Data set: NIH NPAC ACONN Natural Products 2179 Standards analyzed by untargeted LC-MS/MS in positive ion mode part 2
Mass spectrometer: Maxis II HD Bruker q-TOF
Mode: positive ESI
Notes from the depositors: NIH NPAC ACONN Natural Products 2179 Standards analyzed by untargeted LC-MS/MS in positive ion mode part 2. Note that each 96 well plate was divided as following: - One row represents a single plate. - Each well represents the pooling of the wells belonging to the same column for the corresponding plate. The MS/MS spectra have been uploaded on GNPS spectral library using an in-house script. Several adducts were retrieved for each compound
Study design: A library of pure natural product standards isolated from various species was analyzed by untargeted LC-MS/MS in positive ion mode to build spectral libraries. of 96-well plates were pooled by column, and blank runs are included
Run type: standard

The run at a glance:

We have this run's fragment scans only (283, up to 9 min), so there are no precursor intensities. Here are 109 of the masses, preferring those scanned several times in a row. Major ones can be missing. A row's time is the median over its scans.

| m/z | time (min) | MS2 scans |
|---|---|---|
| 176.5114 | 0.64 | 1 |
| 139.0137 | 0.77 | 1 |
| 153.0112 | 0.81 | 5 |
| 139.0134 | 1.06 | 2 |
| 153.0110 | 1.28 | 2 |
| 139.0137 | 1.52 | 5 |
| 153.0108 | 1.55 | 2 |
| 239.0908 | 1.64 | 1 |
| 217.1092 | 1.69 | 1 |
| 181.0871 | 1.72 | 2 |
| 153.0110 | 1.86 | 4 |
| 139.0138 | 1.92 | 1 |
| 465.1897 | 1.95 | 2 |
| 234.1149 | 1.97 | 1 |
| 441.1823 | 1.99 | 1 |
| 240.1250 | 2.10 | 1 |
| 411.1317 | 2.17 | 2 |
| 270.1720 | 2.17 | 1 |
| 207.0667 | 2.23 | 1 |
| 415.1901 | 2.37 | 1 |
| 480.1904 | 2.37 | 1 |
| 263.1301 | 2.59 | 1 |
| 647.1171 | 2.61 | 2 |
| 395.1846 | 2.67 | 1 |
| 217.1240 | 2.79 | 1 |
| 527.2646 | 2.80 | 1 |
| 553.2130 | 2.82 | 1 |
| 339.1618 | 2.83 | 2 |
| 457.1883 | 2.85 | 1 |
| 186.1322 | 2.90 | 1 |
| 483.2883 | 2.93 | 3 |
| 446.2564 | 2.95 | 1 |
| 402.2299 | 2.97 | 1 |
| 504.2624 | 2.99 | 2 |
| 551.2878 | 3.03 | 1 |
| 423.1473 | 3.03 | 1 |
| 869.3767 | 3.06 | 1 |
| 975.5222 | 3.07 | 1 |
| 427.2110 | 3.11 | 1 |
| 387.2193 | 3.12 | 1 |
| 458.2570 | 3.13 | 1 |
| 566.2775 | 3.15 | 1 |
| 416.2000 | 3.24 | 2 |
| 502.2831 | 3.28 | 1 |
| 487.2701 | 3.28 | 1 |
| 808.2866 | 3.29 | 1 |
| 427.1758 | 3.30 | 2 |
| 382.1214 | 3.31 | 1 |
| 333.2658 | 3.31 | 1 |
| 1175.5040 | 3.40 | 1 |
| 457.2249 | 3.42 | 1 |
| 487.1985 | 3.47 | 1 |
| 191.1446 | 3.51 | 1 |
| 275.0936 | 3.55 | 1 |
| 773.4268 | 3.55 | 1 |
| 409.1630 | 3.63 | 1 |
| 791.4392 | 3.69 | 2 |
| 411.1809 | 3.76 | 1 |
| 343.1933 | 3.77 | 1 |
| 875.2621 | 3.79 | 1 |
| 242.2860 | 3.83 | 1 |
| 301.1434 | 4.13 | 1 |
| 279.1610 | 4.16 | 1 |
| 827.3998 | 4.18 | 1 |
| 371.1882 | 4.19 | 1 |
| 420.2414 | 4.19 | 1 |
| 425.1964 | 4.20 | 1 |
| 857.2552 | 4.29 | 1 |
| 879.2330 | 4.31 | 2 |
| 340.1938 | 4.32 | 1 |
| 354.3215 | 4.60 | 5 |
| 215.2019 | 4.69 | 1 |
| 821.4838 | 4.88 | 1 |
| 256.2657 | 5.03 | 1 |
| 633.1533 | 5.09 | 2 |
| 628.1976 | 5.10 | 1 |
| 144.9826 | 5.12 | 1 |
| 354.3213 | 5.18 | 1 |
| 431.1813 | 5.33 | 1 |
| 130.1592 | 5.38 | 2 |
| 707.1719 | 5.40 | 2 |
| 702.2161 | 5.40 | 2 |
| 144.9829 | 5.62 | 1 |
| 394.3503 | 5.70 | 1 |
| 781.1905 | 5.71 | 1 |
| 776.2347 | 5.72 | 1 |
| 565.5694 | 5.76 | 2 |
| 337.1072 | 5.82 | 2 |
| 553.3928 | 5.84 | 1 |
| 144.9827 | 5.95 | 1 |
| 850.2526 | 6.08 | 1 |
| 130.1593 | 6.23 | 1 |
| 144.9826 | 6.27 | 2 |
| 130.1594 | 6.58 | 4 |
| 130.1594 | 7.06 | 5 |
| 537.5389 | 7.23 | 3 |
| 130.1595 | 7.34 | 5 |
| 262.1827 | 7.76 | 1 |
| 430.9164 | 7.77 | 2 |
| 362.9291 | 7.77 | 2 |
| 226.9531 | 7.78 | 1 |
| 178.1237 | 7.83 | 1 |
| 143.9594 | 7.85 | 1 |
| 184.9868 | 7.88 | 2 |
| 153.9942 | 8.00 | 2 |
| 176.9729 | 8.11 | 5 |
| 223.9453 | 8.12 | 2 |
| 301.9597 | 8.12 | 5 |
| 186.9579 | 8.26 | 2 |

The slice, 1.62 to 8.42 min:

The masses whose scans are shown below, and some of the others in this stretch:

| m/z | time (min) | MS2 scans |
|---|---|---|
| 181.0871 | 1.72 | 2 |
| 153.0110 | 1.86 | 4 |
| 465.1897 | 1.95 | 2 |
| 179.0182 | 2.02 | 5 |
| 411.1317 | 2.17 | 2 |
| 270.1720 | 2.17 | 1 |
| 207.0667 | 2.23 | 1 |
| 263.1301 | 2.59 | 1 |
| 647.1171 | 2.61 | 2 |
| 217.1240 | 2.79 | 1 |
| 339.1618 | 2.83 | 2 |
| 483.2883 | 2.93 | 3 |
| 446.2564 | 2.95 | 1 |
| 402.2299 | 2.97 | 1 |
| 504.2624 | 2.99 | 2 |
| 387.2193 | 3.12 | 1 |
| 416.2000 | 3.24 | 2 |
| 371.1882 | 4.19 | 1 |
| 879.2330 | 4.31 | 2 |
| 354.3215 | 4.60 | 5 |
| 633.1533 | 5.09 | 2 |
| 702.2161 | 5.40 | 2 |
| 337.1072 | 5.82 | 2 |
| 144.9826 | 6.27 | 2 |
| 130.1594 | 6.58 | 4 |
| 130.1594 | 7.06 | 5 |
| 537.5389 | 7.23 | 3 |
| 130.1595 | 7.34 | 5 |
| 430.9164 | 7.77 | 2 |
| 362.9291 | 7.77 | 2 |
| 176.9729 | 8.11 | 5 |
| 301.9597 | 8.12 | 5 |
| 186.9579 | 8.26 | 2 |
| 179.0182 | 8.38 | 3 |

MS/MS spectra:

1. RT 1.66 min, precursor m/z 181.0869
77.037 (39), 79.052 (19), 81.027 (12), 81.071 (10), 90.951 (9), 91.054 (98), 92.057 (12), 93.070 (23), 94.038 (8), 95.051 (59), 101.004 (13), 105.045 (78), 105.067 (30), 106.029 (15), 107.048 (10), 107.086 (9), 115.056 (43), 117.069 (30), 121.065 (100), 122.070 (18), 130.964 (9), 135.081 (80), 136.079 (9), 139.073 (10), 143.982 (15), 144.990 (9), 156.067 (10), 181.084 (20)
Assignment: Ion formula C10H13O3+; adduct and structure open. (p = 0.99)

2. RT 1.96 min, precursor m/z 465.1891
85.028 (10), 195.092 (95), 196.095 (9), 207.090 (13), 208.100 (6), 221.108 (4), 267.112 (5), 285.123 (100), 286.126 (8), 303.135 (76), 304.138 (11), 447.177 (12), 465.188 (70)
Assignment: Ion C22H29N2O9+, likely [M+H]+ of C22H28N2O9; structure open. (p = 0.92)

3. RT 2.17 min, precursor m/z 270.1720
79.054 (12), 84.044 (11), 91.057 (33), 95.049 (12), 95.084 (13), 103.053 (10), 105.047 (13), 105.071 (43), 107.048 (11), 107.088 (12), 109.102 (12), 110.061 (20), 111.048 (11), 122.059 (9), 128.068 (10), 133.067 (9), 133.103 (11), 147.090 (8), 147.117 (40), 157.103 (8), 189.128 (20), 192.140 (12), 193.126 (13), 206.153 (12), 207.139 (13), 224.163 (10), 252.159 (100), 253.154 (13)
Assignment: Ion formula C14H24NO4+; adduct and structure open. (p = 0.97)

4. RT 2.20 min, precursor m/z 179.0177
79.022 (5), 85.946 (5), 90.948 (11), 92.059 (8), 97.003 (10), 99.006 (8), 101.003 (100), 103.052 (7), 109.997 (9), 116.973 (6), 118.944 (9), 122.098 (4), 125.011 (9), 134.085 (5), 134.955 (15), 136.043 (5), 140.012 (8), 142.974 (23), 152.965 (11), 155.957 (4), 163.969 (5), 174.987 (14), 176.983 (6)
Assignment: Ion formula C4H12NaO2S2+; adduct and structure open. Another ion of the same compound would help confirm this. (p = 0.95)

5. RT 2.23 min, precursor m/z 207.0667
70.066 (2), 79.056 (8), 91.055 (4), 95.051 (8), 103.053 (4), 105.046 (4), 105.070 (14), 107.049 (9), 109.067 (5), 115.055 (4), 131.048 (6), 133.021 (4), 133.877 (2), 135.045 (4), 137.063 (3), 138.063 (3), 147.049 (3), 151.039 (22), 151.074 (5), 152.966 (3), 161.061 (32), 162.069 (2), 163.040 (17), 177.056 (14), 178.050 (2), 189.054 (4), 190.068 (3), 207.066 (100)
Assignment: Ion C11H11O4+, likely [M+H]+ of C11H10O4; structure open. (p = 0.95)

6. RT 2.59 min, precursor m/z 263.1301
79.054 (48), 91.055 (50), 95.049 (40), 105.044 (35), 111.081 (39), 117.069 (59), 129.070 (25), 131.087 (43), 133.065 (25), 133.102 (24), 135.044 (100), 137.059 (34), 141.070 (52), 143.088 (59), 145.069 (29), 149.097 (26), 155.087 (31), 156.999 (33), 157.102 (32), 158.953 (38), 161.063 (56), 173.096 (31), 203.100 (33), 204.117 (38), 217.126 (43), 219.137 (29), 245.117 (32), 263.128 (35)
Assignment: Ion formula C15H19O4+; adduct and structure open. (p = 0.97)

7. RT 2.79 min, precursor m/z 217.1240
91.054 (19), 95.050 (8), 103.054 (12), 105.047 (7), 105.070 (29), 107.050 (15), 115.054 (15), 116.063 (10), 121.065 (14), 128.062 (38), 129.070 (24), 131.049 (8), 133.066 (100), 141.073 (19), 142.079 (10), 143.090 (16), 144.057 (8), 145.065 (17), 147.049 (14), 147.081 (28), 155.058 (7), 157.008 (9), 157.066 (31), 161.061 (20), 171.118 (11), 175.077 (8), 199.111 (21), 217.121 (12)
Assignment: Ion formula C14H17O2+; adduct and structure open. (p = 0.97)

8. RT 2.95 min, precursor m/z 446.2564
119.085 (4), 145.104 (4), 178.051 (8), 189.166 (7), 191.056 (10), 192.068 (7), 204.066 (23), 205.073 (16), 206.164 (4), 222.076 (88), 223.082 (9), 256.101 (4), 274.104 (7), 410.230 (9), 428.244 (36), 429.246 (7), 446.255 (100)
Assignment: Ion C25H36NO6+, likely [M+H]+ of C25H35NO6; structure open. (p = 0.97)

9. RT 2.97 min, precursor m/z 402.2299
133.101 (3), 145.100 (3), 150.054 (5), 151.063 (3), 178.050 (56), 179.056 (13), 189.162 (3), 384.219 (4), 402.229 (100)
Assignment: Ion C23H32NO5+, likely [M+H]+ of C23H31NO5; structure open. (p = 0.99).
Candidates for C23H31NO5 [M+H]+, with the chance of each: Chartarlactam J, CC1CCC2C(C)(C)C(O)C(O)CC2(C)C12Cc1c(O)cc3c(c1O2)CN=C3O (0.08) | CC1CCC2C(C)(C)C(O)C(O)CC23Oc2c(c(O)cc4c2CNC4=O)CC13C (0.03) | something else (0.89)

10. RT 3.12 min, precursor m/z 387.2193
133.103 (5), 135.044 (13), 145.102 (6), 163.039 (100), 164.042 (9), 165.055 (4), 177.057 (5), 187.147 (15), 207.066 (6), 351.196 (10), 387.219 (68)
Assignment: Ion formula C23H31O5+; adduct and structure open. (p = 0.99) Class: Benzofurans.

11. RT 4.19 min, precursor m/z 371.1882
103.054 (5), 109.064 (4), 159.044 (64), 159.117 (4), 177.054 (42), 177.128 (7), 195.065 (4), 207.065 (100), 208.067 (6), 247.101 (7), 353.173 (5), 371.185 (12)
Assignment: Ion formula C22H27O5+; adduct and structure open. (p = 1.00).
Candidates for C22H28O6 [M+H-H2O]+, with the chance of each: COc1c(C)c2c(c(O)c1CC=C(C)CCC=C(C)CCC(=O)O)C(=O)OC2 (0.47) | something else (0.53)

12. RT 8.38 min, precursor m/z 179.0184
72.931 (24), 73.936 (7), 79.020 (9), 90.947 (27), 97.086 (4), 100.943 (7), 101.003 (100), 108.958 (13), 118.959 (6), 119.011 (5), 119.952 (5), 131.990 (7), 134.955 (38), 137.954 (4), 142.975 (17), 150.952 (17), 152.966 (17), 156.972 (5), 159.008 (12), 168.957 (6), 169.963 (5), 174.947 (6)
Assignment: Ion formula C4H12NaO2S2+; adduct and structure open. Another ion of the same compound would help confirm this. (p = 0.91)

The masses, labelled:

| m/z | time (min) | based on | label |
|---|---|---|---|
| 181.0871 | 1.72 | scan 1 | C10H13O3+ |
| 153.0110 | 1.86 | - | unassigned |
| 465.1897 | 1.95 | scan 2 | probably C22H28N2O9 [M+H]+ |
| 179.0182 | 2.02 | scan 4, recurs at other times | probably C4H12NaO2S2+ (perhaps background, or a peak's tail) |
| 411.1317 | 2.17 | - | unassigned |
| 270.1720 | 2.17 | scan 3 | C14H24NO4+ |
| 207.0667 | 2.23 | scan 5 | probably C11H10O4 [M+H]+ |
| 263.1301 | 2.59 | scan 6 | C15H19O4+ |
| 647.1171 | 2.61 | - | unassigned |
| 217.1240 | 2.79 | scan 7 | C14H17O2+ |
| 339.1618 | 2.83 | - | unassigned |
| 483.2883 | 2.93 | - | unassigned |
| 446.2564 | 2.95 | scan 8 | probably C25H35NO6 [M+H]+ |
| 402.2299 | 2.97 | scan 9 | probably C23H31NO5 [M+H]+ |
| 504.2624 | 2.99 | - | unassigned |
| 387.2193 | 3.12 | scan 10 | C23H31O5+ |
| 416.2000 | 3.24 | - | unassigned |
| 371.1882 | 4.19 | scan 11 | C22H27O5+ |
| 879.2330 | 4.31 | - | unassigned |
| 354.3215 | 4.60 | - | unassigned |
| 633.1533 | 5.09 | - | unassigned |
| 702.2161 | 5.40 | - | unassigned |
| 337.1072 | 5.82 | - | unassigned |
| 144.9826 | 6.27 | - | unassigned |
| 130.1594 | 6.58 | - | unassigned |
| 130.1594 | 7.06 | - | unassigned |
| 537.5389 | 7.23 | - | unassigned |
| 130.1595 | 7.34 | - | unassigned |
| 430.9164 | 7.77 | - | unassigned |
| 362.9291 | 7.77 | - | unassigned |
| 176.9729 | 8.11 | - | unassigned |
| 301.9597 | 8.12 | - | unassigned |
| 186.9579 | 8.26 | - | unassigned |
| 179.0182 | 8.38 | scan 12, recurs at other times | probably C4H12NaO2S2+ (perhaps background, or a peak's tail) |